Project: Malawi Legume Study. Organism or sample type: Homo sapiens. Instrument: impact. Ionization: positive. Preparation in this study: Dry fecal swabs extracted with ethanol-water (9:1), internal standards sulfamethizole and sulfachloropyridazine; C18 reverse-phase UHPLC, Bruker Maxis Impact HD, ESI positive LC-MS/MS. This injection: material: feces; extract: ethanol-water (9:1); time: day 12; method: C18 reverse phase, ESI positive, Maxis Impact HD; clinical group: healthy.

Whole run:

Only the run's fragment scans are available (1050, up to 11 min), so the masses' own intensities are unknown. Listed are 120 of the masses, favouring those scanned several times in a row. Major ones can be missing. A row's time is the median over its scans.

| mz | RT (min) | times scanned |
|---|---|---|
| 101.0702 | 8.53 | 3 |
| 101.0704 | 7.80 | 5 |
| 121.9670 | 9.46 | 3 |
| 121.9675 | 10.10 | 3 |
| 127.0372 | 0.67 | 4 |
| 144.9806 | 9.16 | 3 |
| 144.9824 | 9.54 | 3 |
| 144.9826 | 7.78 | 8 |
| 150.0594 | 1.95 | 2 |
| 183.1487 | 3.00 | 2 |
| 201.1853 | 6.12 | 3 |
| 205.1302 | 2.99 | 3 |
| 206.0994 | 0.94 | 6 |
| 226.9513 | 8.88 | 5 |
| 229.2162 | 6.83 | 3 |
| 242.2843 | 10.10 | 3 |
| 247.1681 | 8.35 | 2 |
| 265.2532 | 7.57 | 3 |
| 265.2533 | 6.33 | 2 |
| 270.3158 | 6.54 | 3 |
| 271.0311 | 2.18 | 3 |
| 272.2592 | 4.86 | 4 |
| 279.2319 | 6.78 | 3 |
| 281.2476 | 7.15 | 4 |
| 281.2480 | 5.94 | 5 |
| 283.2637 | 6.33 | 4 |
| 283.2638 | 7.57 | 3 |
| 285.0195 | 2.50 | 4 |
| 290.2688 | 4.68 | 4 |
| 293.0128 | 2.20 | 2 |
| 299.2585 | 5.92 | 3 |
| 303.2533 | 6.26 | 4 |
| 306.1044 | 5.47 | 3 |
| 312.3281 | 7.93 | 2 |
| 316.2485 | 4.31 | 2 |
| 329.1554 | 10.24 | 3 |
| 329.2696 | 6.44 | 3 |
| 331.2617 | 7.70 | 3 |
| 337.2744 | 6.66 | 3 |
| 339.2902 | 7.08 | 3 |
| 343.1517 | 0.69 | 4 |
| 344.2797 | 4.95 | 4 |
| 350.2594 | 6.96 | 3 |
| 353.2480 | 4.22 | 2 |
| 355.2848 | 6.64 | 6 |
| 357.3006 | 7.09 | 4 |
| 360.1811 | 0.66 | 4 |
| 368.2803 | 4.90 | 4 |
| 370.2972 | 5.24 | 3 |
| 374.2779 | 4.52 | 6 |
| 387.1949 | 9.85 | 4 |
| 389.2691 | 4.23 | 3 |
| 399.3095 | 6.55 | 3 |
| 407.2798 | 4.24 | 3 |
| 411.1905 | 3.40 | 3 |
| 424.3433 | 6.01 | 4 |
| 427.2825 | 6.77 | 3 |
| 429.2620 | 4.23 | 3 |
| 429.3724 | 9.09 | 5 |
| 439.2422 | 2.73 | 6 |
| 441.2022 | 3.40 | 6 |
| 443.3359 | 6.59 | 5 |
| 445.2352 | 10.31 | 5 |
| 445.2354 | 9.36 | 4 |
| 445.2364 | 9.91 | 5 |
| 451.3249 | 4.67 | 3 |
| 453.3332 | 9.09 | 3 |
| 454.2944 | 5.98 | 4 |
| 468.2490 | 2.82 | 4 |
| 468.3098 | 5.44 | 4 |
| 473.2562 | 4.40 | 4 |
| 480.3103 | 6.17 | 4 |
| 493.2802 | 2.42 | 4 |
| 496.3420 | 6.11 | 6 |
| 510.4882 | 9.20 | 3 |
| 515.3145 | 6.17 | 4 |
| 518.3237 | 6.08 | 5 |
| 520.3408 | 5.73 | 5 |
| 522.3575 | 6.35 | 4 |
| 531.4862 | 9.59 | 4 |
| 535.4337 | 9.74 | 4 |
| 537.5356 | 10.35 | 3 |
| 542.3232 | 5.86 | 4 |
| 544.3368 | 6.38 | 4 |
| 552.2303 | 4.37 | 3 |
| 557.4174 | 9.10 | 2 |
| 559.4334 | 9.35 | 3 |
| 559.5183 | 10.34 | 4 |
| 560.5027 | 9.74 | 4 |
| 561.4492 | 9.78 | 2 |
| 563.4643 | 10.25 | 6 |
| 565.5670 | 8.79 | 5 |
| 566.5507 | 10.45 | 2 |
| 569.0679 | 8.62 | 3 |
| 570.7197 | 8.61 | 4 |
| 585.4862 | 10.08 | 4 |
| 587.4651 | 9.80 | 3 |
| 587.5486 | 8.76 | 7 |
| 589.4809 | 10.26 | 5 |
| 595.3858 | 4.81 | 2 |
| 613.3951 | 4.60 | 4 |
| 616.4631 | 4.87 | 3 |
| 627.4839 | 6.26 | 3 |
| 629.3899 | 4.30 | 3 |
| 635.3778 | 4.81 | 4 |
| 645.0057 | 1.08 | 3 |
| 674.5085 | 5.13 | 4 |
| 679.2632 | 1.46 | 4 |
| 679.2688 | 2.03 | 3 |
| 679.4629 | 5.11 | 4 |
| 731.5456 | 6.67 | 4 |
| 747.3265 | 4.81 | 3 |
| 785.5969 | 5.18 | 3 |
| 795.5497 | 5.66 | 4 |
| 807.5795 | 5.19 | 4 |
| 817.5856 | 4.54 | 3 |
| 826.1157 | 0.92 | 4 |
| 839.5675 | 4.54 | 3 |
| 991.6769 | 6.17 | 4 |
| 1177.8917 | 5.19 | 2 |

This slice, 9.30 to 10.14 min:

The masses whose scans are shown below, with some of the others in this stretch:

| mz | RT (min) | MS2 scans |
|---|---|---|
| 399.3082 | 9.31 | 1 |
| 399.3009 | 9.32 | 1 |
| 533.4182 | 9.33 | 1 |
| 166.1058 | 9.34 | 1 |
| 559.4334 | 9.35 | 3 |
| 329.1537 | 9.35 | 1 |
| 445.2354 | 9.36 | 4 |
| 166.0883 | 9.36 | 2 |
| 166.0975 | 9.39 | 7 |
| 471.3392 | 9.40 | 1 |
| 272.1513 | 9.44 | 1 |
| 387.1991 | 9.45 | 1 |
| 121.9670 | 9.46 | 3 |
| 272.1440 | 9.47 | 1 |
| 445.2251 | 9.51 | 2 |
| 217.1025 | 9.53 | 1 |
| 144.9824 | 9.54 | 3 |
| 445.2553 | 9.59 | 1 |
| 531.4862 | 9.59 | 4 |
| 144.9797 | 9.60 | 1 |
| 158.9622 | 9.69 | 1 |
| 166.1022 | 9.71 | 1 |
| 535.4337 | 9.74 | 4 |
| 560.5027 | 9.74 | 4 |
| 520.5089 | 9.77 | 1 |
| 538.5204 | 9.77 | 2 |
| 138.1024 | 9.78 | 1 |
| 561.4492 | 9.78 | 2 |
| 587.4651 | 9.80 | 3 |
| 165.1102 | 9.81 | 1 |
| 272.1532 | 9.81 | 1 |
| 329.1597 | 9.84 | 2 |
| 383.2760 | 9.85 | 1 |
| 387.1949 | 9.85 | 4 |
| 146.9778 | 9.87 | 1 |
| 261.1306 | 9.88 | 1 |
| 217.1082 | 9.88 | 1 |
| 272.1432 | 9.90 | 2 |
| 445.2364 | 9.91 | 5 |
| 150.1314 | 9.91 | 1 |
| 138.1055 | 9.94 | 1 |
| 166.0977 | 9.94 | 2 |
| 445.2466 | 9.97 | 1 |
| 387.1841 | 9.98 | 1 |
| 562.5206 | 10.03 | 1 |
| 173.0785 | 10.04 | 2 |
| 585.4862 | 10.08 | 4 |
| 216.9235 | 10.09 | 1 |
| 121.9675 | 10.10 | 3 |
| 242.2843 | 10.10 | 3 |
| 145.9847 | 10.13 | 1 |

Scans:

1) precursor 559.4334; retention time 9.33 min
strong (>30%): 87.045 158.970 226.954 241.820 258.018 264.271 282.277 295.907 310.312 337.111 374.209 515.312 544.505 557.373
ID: Ion formula probably C35H59O5+. This scan alone may not settle the call.

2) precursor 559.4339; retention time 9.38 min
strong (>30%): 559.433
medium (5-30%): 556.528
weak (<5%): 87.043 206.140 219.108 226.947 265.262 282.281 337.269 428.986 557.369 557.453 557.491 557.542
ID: Ion formula probably C35H59O5+. This scan alone may not settle the call.

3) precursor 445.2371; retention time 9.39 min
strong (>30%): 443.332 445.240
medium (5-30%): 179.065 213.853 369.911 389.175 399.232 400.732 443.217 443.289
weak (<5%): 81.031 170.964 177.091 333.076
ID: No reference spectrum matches. Formula: undetermined. Mass differences fit CH2O2 to 399.232, C4H8 to 389.175.

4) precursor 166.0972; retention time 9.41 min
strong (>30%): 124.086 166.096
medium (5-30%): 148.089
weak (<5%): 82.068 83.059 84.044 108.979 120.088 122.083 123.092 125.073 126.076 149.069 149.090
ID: C8H12N3O+; most likely C8H11N3O as [M+H]+. No structure assigned. This scan alone may not settle the call. Confidence 0.92.
Candidates for C8H11N3O [M+H]+, with the chance of each:
- N-(2,5-dimethylpyrimidin-4-yl)acetamide, CC(=O)Nc1nc(C)ncc1C (in silico) 7%
- N-(2,6-dimethylpyrimidin-4-yl)acetamide, CC(=O)Nc1cc(C)nc(C)n1 (in silico) 6%
- N-(4,6-dimethylpyrimidin-2-yl)acetamide, CC(=O)Nc1nc(C)cc(C)n1 5%
- something else 82%

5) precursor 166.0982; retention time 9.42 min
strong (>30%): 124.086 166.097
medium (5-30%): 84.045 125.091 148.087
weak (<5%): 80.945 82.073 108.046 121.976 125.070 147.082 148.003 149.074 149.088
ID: C8H12N3O+; most likely C8H11N3O as [M+H]+. No structure assigned. This scan alone may not settle the call. Confidence 0.83.
Candidates for C8H11N3O [M+H]+, with the chance of each:
- N-(2,5-dimethylpyrimidin-4-yl)acetamide, CC(=O)Nc1nc(C)ncc1C (in silico) 8%
- CC(=O)Nc1cnc(C)nc1C (in silico) 4%
- CC(=O)Nc1nc(C)cnc1C (in silico) 3%
- something else 85%

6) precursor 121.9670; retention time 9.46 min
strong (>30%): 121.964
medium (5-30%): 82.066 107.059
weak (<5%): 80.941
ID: Likely inorganic or metal-containing ion. This scan alone may not settle the call. Confidence 0.72.

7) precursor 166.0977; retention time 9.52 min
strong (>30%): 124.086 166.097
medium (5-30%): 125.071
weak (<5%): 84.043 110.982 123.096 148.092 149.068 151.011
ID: C8H12N3O+; most likely C8H11N3O as [M+H]+. No structure assigned. This scan alone may not settle the call. Confidence 0.87.

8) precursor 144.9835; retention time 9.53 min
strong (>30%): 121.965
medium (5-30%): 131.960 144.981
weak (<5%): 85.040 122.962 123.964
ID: Ion formula probably C5H2N2NaS+. This scan alone may not settle the call. Some main peaks are unassigned, so the spectrum may be mixed.

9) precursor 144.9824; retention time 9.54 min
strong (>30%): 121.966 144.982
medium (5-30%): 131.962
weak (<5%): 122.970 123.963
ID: Likely inorganic or metal-containing ion. Confidence 0.80.

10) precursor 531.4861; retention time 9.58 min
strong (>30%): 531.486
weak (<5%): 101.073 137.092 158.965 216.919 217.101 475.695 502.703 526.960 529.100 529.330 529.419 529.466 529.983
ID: Ion formula C32H64N2NaO2+; adduct and structure open. This ion alone may not settle the call.

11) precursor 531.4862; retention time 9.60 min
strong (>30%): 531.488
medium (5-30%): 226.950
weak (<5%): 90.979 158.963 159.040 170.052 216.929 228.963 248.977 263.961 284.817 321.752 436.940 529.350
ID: Ion formula C32H64N2NaO2+; adduct and structure open. This ion alone may not settle the call.

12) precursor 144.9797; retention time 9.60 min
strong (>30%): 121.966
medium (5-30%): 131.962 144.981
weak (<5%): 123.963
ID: Likely inorganic or metal-containing ion. Confidence 0.80.

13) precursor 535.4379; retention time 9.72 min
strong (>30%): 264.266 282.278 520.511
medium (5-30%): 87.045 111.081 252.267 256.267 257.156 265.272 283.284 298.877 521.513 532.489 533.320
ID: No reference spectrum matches. Formula: undetermined. Small ions: 87.045 C4H7O2+.

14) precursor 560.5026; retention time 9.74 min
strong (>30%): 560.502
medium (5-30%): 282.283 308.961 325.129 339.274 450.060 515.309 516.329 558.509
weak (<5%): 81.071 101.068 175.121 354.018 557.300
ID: Ion formula probably C36H66NO3+. This scan alone may not settle the call.

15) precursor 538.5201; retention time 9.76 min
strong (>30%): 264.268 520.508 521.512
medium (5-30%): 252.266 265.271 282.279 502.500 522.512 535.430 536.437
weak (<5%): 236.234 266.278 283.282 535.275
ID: Assigned product ions: 520.508 C34H66NO2+, 264.268 C18H34N+. Level 3: Cer 18:1;O2/16:0 | C34H67NO3 | [M+H]+. Double-bond positions are not determined.

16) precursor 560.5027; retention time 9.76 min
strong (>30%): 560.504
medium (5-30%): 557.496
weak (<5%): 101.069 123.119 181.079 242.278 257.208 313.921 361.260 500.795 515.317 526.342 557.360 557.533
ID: Appears at about the same time as scan 15, and together they fit one molecule, C34H67NO3, as [M+H]+ there and [M+Na]+ here. Going by this scan only: Ion formula probably C36H66NO3+. This scan alone may not settle the call.

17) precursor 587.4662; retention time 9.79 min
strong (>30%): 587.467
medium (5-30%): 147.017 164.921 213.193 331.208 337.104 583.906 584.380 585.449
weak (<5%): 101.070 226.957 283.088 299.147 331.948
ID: Ion formula probably C37H63O5+. This scan alone may not settle the call.

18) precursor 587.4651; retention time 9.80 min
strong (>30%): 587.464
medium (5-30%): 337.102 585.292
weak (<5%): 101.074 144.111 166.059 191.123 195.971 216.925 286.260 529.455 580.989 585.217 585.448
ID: Ion formula probably C37H63O5+. This scan alone may not settle the call.

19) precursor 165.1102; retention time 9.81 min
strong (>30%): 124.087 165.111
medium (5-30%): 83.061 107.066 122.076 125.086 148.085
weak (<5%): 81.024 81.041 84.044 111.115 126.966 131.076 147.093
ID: Ion formula probably C6H14N4Na+. This spectrum alone may not be enough to confirm it. Confidence 0.58.

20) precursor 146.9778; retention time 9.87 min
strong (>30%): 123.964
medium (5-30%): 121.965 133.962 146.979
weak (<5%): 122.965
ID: Likely inorganic or metal-containing ion. Confidence 0.80.

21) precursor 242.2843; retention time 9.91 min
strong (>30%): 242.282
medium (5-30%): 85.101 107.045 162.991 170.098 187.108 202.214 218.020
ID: Ion formula probably C16H36N+.

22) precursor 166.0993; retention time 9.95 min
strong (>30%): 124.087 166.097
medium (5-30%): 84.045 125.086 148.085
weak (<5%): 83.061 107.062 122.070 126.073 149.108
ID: Assigned ions: 124.087 C6H10N3+, 84.045 C4H6NO+, 83.061 C4H7N2+. C8H12N3O+; most likely C8H11N3O as [M+H]+. No structure assigned. Confidence 0.88.
Candidates for C8H11N3O [M+H]+, with the chance of each:
- N-(2,5-dimethylpyrimidin-4-yl)acetamide, CC(=O)Nc1nc(C)ncc1C (in silico) 9%
- CC(=O)Nc1cnc(C)nc1C (in silico) 4%
- CC(=O)Nc1nc(C)cnc1C (in silico) 4%
- something else 83%

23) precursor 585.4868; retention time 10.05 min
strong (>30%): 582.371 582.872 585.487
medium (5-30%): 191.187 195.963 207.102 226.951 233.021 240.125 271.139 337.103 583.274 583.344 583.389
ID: Ion formula probably C36H66NaO4+. This scan alone may not settle the call. Some main peaks are unassigned, so the spectrum may be mixed.

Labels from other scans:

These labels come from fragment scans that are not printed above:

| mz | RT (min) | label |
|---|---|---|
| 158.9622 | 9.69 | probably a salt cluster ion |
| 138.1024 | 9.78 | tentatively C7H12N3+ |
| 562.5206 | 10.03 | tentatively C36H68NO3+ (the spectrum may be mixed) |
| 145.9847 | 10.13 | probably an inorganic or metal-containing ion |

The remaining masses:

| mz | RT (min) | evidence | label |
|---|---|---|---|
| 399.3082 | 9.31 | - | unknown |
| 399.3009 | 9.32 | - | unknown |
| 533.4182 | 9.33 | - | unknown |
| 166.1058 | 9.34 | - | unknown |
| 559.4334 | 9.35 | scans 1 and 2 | tentatively C35H59O5+ |
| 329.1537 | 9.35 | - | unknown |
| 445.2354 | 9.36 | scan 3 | unknown |
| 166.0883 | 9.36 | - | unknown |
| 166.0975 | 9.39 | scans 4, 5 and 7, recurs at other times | probably C8H11N3O [M+H]+ (perhaps background, or a peak's tail) |
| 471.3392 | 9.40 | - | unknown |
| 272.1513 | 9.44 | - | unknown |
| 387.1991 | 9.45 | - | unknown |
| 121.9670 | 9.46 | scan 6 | probably an inorganic or metal-containing ion |
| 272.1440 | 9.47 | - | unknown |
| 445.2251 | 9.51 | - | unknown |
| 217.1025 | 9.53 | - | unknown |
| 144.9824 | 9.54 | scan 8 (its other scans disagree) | tentatively C5H2N2NaS+ (the spectrum may be mixed) |
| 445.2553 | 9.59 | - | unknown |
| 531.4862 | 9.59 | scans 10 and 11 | probably C32H64N2NaO2+ |
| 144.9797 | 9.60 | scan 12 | probably an inorganic or metal-containing ion |
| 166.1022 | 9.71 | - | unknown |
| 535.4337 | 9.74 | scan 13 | unknown |
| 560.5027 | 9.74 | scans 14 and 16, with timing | tentatively C36H66NO3+, though it may just be [M+Na]+ of the molecule that gives 538.5204 (Cer 18:1;O2/16:0) |
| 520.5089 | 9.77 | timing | probably [M+H-H2O]+ of the molecule that gives 538.5204 (Cer 18:1;O2/16:0) |
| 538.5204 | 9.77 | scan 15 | Cer 18:1;O2/16:0, C34H67NO3 [M+H]+ |
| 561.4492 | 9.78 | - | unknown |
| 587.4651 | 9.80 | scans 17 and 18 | tentatively C37H63O5+ |
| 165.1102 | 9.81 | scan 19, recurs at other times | tentatively C6H14N4Na+ (perhaps background, or a peak's tail) |
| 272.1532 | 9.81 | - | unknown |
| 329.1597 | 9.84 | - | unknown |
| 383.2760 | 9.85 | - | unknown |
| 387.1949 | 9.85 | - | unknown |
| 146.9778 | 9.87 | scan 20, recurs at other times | probably an inorganic or metal-containing ion (perhaps background, or a peak's tail) |
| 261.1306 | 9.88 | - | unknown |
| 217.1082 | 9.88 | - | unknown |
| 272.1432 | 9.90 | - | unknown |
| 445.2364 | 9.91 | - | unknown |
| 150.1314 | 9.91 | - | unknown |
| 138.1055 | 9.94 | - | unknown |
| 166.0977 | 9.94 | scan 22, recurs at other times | probably C8H11N3O [M+H]+ (perhaps background, or a peak's tail) |
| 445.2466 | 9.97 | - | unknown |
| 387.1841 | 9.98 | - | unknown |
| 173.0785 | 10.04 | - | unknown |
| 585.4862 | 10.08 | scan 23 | tentatively C36H66NaO4+ (the spectrum may be mixed) |
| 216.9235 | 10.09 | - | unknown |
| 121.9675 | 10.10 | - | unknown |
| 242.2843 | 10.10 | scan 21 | tentatively C16H36N+ |

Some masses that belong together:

- At 9.77 min, 2 masses probably come from one molecule, Cer 18:1;O2/16:0 (C34H67NO3): 538.5204 [M+H]+ and 520.5089 [M+H-H2O]+.